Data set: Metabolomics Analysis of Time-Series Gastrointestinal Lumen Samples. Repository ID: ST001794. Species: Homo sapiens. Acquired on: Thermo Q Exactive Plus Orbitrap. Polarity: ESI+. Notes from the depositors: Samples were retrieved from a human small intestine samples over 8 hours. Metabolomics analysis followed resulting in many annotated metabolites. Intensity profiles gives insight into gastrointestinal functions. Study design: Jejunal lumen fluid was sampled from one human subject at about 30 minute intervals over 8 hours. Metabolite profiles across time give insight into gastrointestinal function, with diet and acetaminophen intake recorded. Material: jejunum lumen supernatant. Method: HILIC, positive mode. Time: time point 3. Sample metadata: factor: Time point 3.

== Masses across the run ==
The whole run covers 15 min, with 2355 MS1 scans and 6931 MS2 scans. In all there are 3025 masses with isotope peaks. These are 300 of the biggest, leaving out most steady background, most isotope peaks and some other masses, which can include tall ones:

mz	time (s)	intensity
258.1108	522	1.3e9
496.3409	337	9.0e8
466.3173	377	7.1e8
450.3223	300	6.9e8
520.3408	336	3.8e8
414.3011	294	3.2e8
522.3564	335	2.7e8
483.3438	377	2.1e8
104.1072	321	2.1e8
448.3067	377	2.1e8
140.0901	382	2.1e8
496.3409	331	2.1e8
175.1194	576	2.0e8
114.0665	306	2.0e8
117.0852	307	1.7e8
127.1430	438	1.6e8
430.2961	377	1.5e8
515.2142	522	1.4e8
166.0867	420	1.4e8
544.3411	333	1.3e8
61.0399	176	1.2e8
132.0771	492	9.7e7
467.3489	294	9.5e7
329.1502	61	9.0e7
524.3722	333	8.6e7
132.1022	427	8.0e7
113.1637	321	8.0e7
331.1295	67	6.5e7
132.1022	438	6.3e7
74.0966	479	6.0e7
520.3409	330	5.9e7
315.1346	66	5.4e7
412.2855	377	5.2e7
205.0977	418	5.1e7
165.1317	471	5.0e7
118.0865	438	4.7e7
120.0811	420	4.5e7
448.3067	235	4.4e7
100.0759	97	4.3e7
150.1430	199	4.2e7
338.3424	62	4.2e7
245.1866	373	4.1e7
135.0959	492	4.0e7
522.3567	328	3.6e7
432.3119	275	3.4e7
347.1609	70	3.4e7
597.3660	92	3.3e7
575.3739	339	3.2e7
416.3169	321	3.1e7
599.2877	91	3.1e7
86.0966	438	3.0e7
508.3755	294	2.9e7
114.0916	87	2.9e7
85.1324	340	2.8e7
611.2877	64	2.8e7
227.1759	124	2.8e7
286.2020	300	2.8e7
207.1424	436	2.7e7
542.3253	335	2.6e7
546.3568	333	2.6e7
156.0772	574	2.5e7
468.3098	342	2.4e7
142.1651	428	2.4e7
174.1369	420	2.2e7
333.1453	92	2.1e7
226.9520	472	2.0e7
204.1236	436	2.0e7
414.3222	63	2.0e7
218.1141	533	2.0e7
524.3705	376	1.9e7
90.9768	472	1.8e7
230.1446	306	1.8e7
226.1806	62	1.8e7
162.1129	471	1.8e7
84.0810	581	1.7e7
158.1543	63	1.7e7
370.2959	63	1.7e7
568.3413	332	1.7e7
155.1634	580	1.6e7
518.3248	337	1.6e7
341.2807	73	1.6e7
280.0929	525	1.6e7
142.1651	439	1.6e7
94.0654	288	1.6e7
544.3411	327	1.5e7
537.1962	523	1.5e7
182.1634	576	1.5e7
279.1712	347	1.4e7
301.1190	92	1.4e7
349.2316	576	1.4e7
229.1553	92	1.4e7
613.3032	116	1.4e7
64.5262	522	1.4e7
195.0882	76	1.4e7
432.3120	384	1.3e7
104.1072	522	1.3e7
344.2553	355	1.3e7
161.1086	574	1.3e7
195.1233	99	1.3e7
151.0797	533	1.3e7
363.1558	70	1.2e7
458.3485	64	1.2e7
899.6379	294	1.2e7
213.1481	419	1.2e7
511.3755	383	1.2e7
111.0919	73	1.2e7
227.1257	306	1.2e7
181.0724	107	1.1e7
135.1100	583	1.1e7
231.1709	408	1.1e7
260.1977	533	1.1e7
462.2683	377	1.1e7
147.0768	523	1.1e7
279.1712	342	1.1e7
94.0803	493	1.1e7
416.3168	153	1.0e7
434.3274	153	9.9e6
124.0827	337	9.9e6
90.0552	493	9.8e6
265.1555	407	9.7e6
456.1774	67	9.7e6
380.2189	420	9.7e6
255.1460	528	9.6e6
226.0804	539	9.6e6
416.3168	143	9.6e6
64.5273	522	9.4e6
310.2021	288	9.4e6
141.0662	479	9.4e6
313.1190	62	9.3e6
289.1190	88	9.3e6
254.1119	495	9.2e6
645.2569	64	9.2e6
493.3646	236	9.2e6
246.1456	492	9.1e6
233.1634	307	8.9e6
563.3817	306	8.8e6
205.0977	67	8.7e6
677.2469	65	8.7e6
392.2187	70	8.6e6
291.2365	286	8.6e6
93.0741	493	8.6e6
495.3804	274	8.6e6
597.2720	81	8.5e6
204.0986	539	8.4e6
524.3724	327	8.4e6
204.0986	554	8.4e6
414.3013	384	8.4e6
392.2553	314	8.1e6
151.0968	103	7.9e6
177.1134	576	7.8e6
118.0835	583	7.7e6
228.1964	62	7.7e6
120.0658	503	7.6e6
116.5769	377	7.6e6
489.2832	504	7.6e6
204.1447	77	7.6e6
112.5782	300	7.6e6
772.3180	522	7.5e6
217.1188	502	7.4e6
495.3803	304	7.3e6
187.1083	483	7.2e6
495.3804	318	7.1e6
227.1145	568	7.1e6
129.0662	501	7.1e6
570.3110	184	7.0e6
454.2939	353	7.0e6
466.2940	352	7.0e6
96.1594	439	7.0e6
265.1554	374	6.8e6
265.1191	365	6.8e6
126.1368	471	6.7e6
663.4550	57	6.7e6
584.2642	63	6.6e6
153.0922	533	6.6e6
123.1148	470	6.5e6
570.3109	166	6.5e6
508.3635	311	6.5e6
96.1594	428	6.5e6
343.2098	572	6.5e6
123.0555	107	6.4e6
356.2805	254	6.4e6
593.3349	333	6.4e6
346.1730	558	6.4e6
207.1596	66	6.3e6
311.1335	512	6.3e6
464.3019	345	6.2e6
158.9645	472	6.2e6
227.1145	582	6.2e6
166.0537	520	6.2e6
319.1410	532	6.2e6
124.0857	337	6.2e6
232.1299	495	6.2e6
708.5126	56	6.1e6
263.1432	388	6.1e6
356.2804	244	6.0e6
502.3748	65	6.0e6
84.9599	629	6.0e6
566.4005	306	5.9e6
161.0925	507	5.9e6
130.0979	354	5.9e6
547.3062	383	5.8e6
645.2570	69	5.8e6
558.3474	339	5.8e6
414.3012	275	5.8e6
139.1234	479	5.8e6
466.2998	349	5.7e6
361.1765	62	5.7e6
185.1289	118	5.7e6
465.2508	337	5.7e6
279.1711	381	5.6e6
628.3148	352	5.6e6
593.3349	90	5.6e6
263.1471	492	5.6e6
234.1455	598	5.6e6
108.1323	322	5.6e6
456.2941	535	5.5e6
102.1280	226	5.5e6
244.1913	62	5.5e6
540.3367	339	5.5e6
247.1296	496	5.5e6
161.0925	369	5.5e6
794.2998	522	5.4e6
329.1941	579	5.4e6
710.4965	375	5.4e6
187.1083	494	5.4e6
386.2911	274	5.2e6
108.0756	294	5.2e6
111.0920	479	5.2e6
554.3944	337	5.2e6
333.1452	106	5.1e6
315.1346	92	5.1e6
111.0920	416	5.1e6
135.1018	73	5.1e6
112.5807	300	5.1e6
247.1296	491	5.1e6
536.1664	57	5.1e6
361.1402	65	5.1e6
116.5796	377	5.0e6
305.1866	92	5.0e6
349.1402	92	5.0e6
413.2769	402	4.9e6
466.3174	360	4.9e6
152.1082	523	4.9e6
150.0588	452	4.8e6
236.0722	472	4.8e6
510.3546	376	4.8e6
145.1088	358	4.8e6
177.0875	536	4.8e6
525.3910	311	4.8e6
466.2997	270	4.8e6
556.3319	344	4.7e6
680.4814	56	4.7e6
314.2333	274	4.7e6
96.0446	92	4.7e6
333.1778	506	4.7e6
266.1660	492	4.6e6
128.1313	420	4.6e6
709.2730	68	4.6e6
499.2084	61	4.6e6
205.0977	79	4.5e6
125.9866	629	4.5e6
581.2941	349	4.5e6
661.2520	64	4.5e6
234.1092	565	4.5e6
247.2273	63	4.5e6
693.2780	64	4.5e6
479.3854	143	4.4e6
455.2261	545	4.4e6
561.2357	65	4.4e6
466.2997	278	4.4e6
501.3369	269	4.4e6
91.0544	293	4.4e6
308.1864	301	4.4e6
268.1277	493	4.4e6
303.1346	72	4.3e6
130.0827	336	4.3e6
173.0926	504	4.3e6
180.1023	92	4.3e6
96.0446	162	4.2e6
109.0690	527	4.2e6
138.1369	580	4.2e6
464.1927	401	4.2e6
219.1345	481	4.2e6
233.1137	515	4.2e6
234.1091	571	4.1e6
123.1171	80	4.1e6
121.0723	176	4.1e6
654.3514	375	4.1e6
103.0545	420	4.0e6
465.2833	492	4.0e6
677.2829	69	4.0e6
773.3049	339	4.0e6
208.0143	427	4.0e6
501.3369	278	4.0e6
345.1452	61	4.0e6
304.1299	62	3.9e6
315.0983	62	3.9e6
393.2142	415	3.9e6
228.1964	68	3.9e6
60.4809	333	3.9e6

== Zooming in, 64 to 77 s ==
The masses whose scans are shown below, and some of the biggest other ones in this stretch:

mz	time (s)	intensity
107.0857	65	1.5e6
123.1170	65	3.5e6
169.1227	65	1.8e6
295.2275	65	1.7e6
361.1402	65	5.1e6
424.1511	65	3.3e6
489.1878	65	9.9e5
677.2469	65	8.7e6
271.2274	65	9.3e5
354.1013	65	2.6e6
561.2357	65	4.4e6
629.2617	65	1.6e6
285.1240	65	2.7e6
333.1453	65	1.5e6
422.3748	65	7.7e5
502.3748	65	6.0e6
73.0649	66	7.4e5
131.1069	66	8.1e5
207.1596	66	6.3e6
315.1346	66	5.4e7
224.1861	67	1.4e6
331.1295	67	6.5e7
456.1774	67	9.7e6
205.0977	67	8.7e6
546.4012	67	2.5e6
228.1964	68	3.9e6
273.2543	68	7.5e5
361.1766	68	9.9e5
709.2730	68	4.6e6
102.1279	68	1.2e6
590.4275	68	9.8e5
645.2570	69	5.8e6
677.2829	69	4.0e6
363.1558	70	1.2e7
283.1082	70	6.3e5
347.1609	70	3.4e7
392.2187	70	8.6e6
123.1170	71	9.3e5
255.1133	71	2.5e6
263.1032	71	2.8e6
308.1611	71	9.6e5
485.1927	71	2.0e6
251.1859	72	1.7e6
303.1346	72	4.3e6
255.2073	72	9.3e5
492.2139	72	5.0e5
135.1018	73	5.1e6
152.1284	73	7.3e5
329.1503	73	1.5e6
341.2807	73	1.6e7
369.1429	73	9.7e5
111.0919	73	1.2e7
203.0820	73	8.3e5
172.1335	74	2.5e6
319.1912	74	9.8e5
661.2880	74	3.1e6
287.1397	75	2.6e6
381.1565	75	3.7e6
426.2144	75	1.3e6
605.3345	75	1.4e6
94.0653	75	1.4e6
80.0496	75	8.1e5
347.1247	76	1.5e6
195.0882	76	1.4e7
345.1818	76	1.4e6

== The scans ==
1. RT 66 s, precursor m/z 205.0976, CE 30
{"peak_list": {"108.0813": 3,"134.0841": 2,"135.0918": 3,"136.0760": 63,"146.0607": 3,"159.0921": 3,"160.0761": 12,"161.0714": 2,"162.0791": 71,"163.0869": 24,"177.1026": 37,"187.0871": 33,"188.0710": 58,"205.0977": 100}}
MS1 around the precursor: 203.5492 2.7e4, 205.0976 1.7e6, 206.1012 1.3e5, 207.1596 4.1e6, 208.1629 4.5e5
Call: The ion is C11H13N2O2+. Estimated probability 0.99.
Peak formulas, by exact mass: 108.0813: C7H10N+; 135.0918: C8H11N2+; 136.0760: C8H10NO+; 146.0607: C9H8NO+; 160.0761: C10H10NO+; 162.0791: C9H10N2O+•; 163.0869: C9H11N2O+; 177.1026: C10H13N2O+; 187.0871: C11H11N2O+; 188.0710: C11H10NO2+; 205.0977: C11H13N2O2+ precursor

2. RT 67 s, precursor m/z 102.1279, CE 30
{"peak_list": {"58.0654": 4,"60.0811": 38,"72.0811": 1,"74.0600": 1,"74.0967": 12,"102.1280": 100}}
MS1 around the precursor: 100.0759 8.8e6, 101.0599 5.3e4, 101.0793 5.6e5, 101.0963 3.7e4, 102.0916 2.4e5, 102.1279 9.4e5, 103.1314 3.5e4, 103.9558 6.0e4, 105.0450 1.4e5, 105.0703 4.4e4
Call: The ion is C6H16N+. Estimated probability 1.00. Likely class: Organonitrogen compounds.
Peak formulas, by exact mass: 58.0654: C3H8N+; 60.0811: C3H10N+; 74.0967: C4H12N+; 102.1280: C6H16N+ precursor

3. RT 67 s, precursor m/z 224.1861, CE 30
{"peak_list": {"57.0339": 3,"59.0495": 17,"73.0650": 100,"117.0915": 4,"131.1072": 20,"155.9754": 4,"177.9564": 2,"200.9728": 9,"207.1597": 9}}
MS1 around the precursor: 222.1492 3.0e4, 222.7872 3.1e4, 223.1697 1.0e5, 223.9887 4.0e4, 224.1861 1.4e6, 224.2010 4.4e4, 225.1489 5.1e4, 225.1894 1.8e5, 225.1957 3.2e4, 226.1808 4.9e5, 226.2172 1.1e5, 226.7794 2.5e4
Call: C10H26NO4+; most likely C10H22O4 as [M+NH4]+. No structure assigned. Estimated probability 0.98. Likely class: Organooxygen compounds.
Peak formulas, by exact mass: 59.0495: C3H7O+; 73.0650: C4H9O+; 117.0915: C6H13O2+; 131.1072: C7H15O2+; 207.1597: C10H23O4+
Structure candidates for C10H22O4 [M+NH4]+, most likely first: 25% COCC(C)OCC(C)OCC(C)O; 75% not listed

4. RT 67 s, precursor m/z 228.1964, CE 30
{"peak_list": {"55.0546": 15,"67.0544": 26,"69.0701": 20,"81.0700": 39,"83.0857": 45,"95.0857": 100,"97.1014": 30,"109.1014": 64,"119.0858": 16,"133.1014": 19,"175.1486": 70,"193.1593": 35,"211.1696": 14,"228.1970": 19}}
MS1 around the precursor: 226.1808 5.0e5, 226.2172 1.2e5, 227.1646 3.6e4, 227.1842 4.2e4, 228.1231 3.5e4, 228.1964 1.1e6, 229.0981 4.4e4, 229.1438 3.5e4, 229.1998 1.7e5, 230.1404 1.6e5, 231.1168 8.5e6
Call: The ion is C13H26NO2+. Estimated probability 1.00. Likely class: Fatty Acyls.
Peak formulas, by exact mass: 55.0546: C4H7+; 67.0544: C5H7+; 69.0701: C5H9+; 81.0700: C6H9+; 83.0857: C6H11+; 95.0857: C7H11+; 97.1014: C7H13+; 109.1014: C8H13+; 119.0858: C9H11+; 133.1014: C10H13+; 175.1486: C13H19+; 193.1593: C13H21O+; 211.1696: C13H23O2+; 228.1970: C13H26NO2+ precursor

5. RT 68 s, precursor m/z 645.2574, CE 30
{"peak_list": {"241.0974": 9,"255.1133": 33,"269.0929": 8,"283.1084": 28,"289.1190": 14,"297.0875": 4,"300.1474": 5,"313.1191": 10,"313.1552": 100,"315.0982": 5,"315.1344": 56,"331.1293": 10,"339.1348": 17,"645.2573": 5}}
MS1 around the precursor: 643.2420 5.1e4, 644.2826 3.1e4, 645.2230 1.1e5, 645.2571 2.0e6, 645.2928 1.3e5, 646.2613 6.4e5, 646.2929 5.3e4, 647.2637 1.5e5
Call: Tentative formulas, best first: C34H37N4O9+, score 0.50. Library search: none.

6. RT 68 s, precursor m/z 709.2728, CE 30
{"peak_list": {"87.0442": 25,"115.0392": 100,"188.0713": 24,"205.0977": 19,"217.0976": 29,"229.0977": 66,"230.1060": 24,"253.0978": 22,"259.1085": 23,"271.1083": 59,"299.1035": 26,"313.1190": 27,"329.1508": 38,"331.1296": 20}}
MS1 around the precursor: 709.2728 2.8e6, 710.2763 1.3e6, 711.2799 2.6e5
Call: Small ions: 115.0392 C5H7O3+, 87.0442 C4H7O2+. Tentative formulas, best first: C35H41N4O12+, score 0.08. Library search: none.

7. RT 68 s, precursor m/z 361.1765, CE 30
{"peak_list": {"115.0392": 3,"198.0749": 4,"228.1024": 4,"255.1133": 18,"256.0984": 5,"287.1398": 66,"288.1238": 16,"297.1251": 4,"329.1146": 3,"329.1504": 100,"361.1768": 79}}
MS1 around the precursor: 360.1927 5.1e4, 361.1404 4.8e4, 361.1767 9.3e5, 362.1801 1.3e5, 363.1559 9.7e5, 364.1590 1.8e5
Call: Tentative composition C19H25N2O5+. This scan alone may not settle the call. Estimated probability 0.69.
Peak formulas, by exact mass: 255.1133: C15H15N2O2+; 256.0984: C15H14NO3+; 287.1398: C16H19N2O3+; 288.1238: C16H18NO4+; 329.1504: C18H21N2O4+; 361.1768: C19H25N2O5+ precursor

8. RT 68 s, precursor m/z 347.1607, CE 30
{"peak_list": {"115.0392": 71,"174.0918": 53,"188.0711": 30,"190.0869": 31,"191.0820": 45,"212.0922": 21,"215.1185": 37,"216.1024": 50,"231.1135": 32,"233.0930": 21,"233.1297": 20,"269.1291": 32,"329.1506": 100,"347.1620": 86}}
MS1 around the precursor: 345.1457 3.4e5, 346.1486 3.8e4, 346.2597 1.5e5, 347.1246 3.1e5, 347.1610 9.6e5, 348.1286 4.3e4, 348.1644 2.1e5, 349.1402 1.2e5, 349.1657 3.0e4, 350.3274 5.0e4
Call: Tentative composition C18H23N2O5+. Estimated probability 0.75.
Peak formulas, by exact mass: 115.0392: C5H7O3+; 174.0918: C11H12NO+; 188.0711: C11H10NO2+; 190.0869: C11H12NO2+; 191.0820: C10H11N2O2+; 212.0922: C10H14NO4+; 215.1185: C13H15N2O+; 216.1024: C13H14NO2+; 231.1135: C13H15N2O2+; 233.0930: C12H13N2O3+; 233.1297: C13H17N2O2+; 269.1291: C16H17N2O2+; 329.1506: C18H21N2O4+; 347.1620: C18H23N2O5+ precursor

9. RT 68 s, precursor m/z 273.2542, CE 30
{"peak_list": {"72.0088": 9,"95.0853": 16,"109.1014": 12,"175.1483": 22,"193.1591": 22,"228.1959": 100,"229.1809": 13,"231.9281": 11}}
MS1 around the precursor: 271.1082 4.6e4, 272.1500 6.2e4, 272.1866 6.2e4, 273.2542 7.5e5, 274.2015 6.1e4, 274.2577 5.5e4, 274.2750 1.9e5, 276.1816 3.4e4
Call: The ion is C15H33N2O2+. This ion alone may not settle the call. Estimated probability 0.97.
Peak formulas, by exact mass: 72.0088: C2H2NO2+; 95.0853: C7H11+; 109.1014: C8H13+; 228.1959: C13H26NO2+

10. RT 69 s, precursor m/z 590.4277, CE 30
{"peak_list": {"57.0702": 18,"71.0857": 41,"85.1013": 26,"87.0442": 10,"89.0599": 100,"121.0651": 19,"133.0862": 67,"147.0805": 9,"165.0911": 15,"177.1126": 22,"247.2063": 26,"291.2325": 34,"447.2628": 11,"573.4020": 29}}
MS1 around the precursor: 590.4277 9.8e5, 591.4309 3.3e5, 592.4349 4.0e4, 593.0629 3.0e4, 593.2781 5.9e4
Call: Tentatively CCCCCCCCCc1ccc(OCCOCCOCCOCCOCCOCCOCCOCCO)cc1 or a related isomer (C31H56O9, [M+NH4]+). Estimated probability 0.52. Likely class: Phenol ethers.
Peak formulas, by exact mass: 57.0702: C4H9+; 71.0857: C5H11+; 85.1013: C6H13+; 87.0442: C4H7O2+; 121.0651: C8H9O+; 147.0805: C10H11O+; 165.0911: C10H13O2+; 247.2063: C17H27O+; 291.2325: C19H31O2+; 573.4020: C31H57O9+
Structure candidates for C31H56O9 [M+NH4]+, most likely first: 30% CCCCCCCCCc1ccc(OCCOCCOCCOCCOCCOCCOCCOCCO)cc1; 20% CCCCCCC(C)(C)c1ccc(OCCOCCOCCOCCOCCOCCOCCOCCO)cc1; 50% not listed

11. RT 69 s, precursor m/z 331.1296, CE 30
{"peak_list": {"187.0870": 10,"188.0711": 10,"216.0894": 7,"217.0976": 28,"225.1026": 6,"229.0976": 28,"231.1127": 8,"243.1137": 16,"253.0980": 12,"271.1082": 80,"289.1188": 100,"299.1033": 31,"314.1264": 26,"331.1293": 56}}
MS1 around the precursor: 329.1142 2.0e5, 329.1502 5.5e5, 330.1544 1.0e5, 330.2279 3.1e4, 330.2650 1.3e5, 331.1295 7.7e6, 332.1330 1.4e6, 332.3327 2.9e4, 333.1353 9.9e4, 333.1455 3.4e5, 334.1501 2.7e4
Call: Tentative composition C17H19N2O5+. Estimated probability 0.78.
Peak formulas, by exact mass: 187.0870: C11H11N2O+; 188.0711: C11H10NO2+; 217.0976: C12H13N2O2+; 225.1026: C14H13N2O+; 229.0976: C13H13N2O2+; 231.1127: C13H15N2O2+; 243.1137: C14H15N2O2+; 253.0980: C15H13N2O2+; 271.1082: C15H15N2O3+; 289.1188: C15H17N2O4+; 299.1033: C16H15N2O4+; 314.1264: C17H18N2O4+•; 331.1293: C17H19N2O5+ precursor

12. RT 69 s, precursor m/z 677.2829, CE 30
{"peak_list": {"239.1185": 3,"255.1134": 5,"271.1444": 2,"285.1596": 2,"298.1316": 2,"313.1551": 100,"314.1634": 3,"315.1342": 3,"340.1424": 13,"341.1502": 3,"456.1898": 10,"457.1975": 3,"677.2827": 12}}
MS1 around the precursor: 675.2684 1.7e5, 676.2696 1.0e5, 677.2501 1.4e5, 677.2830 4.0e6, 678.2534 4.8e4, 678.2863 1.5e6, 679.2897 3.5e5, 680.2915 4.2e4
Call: Formula: undetermined. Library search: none.

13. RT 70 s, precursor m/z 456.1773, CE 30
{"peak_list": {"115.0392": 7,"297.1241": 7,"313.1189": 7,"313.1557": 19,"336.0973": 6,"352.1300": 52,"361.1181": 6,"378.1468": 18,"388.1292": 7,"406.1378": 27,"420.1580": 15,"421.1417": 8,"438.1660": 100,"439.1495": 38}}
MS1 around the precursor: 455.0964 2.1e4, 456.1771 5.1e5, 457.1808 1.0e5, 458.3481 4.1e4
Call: Neutral losses: NH3 to 439.1495, H2O to 438.1660. Small ions: 115.0392 C5H7O3+. Tentative formulas, best first: C20H32ClNNaO7+, score 0.43. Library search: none.

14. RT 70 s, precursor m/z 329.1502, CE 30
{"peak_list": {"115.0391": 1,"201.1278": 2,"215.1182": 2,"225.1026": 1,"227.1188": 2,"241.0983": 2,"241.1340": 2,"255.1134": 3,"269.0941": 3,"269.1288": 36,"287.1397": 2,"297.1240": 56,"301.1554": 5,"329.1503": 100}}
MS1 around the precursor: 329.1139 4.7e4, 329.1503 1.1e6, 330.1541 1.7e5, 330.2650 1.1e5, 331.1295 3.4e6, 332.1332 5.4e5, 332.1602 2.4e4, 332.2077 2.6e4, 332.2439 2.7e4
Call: The ion is C18H21N2O4+. Estimated probability 0.99.
Peak formulas, by exact mass: 255.1134: C15H15N2O2+; 269.1288: C16H17N2O2+; 297.1240: C17H17N2O3+; 301.1554: C17H21N2O3+; 329.1503: C18H21N2O4+ precursor

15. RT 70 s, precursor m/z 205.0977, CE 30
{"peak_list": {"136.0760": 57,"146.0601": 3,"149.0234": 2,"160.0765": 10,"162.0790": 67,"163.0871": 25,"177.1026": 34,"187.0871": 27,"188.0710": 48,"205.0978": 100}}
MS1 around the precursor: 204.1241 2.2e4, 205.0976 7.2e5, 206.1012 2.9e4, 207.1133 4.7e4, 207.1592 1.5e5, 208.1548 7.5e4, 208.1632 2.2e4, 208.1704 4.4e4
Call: The ion is C11H13N2O2+. Estimated probability 0.99.
Peak formulas, by exact mass: 136.0760: C8H10NO+; 160.0765: C10H10NO+; 162.0790: C9H10N2O+•; 163.0871: C9H11N2O+; 177.1026: C10H13N2O+; 187.0871: C11H11N2O+; 188.0710: C11H10NO2+; 205.0978: C11H13N2O2+ precursor

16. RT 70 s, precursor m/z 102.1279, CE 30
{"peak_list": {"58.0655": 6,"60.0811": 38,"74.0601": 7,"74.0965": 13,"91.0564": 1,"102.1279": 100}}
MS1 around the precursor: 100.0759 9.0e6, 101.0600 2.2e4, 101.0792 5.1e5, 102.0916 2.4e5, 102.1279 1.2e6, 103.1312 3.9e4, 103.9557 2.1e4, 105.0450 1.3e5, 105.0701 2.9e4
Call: The ion is C6H16N+. Estimated probability 1.00. Likely class: Organonitrogen compounds.
Peak formulas, by exact mass: 58.0655: C3H8N+; 60.0811: C3H10N+; 74.0965: C4H12N+; 102.1279: C6H16N+ precursor

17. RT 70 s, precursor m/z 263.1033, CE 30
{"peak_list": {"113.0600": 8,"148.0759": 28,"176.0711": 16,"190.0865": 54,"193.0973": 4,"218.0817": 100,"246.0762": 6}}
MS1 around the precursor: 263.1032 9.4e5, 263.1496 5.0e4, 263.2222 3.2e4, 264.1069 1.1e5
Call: The ion is C13H15N2O4+. Estimated probability 0.98.
Peak formulas, by exact mass: 113.0600: C6H9O2+; 148.0759: C9H10NO+; 176.0711: C10H10NO2+; 190.0865: C11H12NO2+; 218.0817: C12H12NO3+; 246.0762: C13H12NO4+
Structure candidates for C13H14N2O4 [M+H]+, most likely first: 11% 2-(6-acetyl-3-oxo-1,4-benzoxazin-4-yl)propanamide, CC(=O)c1ccc2c(c1)N(C(C)C(N)=O)C(=O)CO2; 89% not listed

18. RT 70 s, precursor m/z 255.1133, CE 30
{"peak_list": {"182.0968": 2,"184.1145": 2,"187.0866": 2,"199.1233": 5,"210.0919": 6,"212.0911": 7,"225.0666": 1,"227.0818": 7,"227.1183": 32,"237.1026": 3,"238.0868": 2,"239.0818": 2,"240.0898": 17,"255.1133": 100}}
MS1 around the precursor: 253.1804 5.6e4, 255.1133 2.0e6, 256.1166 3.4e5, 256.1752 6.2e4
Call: The ion is C15H15N2O2+. Estimated probability 0.99.
Peak formulas, by exact mass: 182.0968: C13H12N+; 187.0866: C11H11N2O+; 199.1233: C13H15N2+; 210.0919: C14H12NO+; 225.0666: C13H9N2O2+; 227.0818: C13H11N2O2+; 227.1183: C14H15N2O+; 237.1026: C15H13N2O+; 238.0868: C15H12NO2+; 239.0818: C14H11N2O2+; 240.0898: C14H12N2O2+•; 255.1133: C15H15N2O2+ precursor

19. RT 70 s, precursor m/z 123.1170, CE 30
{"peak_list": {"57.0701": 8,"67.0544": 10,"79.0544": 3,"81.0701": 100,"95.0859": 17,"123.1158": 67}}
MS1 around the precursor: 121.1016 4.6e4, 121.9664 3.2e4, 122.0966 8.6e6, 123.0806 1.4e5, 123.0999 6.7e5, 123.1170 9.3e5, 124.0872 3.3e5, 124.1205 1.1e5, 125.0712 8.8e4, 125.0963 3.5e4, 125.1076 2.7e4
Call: The ion is C9H15+. Estimated probability 1.00.
Peak formulas, by exact mass: 57.0701: C4H9+; 67.0544: C5H7+; 81.0701: C6H9+; 95.0859: C7H11+; 123.1158: C9H15+ precursor

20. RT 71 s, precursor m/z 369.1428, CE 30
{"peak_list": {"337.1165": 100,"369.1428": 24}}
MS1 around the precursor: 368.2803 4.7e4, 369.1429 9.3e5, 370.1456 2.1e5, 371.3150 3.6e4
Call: The ion is C18H22N2NaO5+. This ion alone may not settle the call. Estimated probability 0.96.
Peak formulas, by exact mass: 337.1165: C17H18N2NaO4+; 369.1428: C18H22N2NaO5+ precursor

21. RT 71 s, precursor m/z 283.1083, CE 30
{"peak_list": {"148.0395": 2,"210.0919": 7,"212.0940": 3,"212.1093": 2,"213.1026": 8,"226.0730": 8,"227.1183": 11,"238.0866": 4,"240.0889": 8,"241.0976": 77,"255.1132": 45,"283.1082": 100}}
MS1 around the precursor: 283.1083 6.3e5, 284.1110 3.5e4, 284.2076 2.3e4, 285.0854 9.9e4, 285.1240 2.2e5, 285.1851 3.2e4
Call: The ion is C16H15N2O3+. Possibly formed in the source. Estimated probability 0.93.
Peak formulas, by exact mass: 210.0919: C14H12NO+; 213.1026: C13H13N2O+; 227.1183: C14H15N2O+; 238.0866: C15H12NO2+; 241.0976: C14H13N2O2+; 255.1132: C15H15N2O2+; 283.1082: C16H15N2O3+ precursor

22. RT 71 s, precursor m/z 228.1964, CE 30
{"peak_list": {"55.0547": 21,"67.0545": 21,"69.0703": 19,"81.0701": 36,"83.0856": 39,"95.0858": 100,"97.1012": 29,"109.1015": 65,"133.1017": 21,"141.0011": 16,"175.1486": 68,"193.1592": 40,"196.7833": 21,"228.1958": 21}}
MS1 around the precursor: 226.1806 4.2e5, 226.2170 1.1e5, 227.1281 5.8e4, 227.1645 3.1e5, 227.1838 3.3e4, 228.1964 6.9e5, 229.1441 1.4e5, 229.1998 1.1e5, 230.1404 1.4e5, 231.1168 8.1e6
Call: The ion is C13H26NO2+. Estimated probability 1.00. Likely class: Fatty Acyls.
Peak formulas, by exact mass: 55.0547: C4H7+; 67.0545: C5H7+; 69.0703: C5H9+; 81.0701: C6H9+; 83.0856: C6H11+; 95.0858: C7H11+; 97.1012: C7H13+; 109.1015: C8H13+; 133.1017: C10H13+; 175.1486: C13H19+; 193.1592: C13H21O+; 228.1958: C13H26NO2+ precursor

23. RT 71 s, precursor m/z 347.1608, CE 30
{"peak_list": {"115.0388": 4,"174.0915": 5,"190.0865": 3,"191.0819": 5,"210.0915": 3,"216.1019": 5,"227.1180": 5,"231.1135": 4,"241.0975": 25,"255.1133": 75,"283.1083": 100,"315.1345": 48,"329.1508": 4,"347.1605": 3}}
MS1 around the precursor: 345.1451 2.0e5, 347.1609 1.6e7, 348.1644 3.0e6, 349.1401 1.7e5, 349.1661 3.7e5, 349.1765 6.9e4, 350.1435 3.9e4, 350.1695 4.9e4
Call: C18H23N2O5+; most likely C18H22N2O5 as [M+H]+. No structure assigned. Estimated probability 0.89.
Peak formulas, by exact mass: 174.0915: C11H12NO+; 191.0819: C10H11N2O2+; 216.1019: C13H14NO2+; 227.1180: C14H15N2O+; 231.1135: C13H15N2O2+; 241.0975: C14H13N2O2+; 255.1133: C15H15N2O2+; 283.1083: C16H15N2O3+; 315.1345: C17H19N2O4+; 329.1508: C18H21N2O4+; 347.1605: C18H23N2O5+ precursor

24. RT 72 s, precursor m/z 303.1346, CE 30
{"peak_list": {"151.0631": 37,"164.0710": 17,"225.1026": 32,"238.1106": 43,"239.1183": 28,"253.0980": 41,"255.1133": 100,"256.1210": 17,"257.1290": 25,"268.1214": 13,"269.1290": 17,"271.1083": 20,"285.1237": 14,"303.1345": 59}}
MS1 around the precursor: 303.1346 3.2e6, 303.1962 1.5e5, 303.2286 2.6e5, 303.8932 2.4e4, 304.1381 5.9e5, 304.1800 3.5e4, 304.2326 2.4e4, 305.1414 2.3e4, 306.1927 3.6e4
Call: The ion is C16H19N2O4+. Estimated probability 0.97.
Peak formulas, by exact mass: 151.0631: C8H9NO2+•; 164.0710: C9H10NO2+; 225.1026: C14H13N2O+; 238.1106: C15H14N2O+•; 239.1183: C15H15N2O+; 253.0980: C15H13N2O2+; 255.1133: C15H15N2O2+; 256.1210: C15H16N2O2+•; 257.1290: C15H17N2O2+; 268.1214: C16H16N2O2+•; 271.1083: C15H15N2O3+; 285.1237: C16H17N2O3+; 303.1345: C16H19N2O4+ precursor

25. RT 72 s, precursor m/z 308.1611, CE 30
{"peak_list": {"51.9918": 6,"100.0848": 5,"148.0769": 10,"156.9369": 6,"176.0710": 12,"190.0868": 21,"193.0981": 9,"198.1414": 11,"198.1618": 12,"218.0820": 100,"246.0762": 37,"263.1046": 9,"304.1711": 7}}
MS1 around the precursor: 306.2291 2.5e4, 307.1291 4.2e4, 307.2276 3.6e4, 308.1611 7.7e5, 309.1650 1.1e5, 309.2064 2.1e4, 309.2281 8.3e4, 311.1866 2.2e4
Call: Tentative composition C15H22N3O4+. Estimated probability 0.55.
Peak formulas, by exact mass: 148.0769: C9H10NO+; 176.0710: C10H10NO2+; 190.0868: C11H12NO2+; 193.0981: C10H13N2O2+; 218.0820: C12H12NO3+

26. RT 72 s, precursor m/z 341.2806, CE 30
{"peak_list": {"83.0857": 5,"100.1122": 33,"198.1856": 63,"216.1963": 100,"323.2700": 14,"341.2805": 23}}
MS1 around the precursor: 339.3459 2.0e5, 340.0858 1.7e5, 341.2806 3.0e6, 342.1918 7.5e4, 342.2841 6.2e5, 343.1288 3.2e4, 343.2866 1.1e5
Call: [M+H]+, C19H36N2O3, O=C(O)CCCCCCCCCCCN=C(O)NC1CCCCC1, CUDA (internal standard) [level 2] Chain, branch and double-bond positions are not determined. Belongs to Fatty Acyls.
Peak formulas, by exact mass: 83.0857: C6H11+; 100.1122: C6H14N+; 198.1856: C12H24NO+; 216.1963: C12H26NO2+; 323.2700: C19H35N2O2+; 341.2805: C19H37N2O3+ precursor

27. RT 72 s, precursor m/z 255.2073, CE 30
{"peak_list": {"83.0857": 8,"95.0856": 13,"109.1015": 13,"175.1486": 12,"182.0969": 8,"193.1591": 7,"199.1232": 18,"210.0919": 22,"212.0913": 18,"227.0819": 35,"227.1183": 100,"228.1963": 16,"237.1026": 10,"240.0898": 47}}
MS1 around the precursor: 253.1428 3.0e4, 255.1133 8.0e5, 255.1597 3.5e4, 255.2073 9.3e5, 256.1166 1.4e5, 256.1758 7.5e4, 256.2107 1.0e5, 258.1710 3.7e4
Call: Tentative composition C14H27N2O2+. This ion alone may not settle the call.

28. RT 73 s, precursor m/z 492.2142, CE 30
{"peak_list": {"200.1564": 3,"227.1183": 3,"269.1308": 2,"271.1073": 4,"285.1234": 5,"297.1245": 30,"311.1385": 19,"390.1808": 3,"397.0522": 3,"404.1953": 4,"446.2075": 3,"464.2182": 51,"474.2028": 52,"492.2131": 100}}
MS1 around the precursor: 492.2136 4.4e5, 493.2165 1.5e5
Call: C27H30N3O6+; most likely C27H29N3O6 as [M+H]+. No structure assigned. Estimated probability 0.71. Likely class: Tetrapyrroles and derivatives.
Peak formulas, by exact mass: 227.1183: C14H15N2O+; 285.1234: C16H17N2O3+; 297.1245: C17H17N2O3+; 446.2075: C26H28N3O4+; 464.2182: C26H30N3O5+; 474.2028: C27H28N3O5+; 492.2131: C27H30N3O6+ precursor

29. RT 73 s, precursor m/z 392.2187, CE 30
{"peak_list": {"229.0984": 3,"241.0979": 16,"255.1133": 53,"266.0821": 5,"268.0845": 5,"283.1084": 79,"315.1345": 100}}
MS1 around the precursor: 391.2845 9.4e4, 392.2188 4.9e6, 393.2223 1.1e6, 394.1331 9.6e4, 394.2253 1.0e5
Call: Tentative formulas, best first: C20H30N3O5+, score 0.13. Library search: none.

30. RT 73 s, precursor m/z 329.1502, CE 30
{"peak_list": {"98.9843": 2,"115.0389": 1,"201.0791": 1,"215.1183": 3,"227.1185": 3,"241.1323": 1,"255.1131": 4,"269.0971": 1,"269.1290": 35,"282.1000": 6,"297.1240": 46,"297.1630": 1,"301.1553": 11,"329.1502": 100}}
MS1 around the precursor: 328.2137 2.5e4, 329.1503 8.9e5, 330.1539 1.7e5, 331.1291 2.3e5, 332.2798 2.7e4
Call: C18H21N2O4+; most likely C18H20N2O4 as [M+H]+. No structure assigned. Estimated probability 0.80.
Peak formulas, by exact mass: 215.1183: C13H15N2O+; 227.1185: C14H15N2O+; 255.1131: C15H15N2O2+; 269.1290: C16H17N2O2+; 282.1000: C16H14N2O3+•; 297.1240: C17H17N2O3+; 301.1553: C17H21N2O3+; 329.1502: C18H21N2O4+ precursor

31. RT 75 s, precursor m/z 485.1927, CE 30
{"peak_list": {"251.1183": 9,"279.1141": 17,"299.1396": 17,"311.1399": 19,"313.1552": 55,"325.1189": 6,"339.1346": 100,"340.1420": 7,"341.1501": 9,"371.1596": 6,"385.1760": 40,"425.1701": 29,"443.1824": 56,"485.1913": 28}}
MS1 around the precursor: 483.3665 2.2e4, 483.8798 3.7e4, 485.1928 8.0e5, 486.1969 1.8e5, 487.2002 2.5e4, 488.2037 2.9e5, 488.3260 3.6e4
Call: Tentative composition C25H29N2O8+. Estimated probability 0.55.
Peak formulas, by exact mass: 251.1183: C16H15N2O+; 279.1141: C17H15N2O2+; 299.1396: C17H19N2O3+; 311.1399: C18H19N2O3+; 313.1552: C18H21N2O3+; 325.1189: C18H17N2O4+; 339.1346: C19H19N2O4+; 341.1501: C19H21N2O4+; 385.1760: C21H25N2O5+; 443.1824: C23H27N2O7+; 485.1913: C25H29N2O8+ precursor

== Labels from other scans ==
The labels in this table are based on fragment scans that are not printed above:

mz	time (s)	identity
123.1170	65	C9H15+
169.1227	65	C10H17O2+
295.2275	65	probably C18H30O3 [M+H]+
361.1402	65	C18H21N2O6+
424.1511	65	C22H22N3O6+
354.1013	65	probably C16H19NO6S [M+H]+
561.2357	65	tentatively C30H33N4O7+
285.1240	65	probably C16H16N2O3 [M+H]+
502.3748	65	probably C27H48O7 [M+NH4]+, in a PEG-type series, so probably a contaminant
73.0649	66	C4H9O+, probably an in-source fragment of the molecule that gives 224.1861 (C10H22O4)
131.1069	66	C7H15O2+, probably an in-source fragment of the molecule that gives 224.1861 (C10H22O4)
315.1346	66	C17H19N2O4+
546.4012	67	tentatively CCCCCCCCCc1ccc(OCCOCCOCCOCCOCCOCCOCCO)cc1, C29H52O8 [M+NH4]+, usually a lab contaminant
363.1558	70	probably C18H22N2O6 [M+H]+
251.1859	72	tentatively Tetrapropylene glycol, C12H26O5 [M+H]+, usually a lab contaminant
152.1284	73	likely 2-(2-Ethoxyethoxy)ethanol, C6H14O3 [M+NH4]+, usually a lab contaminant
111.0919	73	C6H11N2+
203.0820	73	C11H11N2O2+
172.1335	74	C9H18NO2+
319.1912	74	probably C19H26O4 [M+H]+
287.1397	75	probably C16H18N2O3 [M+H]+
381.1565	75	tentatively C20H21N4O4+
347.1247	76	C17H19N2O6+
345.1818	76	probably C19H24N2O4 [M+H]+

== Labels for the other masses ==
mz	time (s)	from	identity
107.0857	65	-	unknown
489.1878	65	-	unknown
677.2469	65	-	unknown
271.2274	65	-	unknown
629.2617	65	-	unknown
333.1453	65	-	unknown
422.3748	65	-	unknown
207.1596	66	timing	probably [M+H]+ of the molecule that gives 224.1861 (C10H22O4)
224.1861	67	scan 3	probably C10H22O4 [M+NH4]+
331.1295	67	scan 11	tentatively C17H19N2O5+
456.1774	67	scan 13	unknown
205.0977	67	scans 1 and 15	C11H13N2O2+
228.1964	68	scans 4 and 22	C13H26NO2+
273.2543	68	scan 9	probably C15H33N2O2+
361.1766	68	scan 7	tentatively C19H25N2O5+
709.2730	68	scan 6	unknown
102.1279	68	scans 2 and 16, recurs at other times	C6H16N+ (perhaps background, or a peak's tail)
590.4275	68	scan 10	tentatively CCCCCCCCCc1ccc(OCCOCCOCCOCCOCCOCCOCCOCCO)cc1 or an isomer, C31H56O9 [M+NH4]+, usually a lab contaminant
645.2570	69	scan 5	unknown
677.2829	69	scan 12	unknown
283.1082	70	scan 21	probably C16H15N2O3+
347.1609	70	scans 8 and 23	probably C18H22N2O5 [M+H]+
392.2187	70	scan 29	unknown
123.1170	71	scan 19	C9H15+
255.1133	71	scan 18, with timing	C15H15N2O2+, probably an in-source fragment of the molecule that gives 303.1346 (C16H19N2O4+)
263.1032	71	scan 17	C13H15N2O4+
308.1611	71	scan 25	tentatively C15H22N3O4+
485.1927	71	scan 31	tentatively C25H29N2O8+
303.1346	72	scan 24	C16H19N2O4+
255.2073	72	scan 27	tentatively C14H27N2O2+
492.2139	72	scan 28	probably C27H29N3O6 [M+H]+
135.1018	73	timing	probably [M+H]+ of the molecule that gives 152.1284 (likely 2-(2-Ethoxyethoxy)ethanol), usually a lab contaminant
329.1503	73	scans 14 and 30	probably C18H20N2O4 [M+H]+
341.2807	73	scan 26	putatively CUDA (internal standard) or an isomer, C19H36N2O3 [M+H]+, often an added standard
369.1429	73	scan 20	probably C18H22N2NaO5+
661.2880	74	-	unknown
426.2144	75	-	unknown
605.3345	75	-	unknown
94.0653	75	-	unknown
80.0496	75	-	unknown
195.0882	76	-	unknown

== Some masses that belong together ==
- At 67 s, 4 masses probably come from one molecule, C10H22O4: 224.1861 [M+NH4]+, 207.1596 [M+H]+, 73.0649 fragment and 131.1069 fragment.
- At 73 s, 2 masses probably come from one molecule, likely 2-(2-Ethoxyethoxy)ethanol (C6H14O3), usually a lab contaminant: 152.1284 [M+NH4]+ and 135.1018 [M+H]+.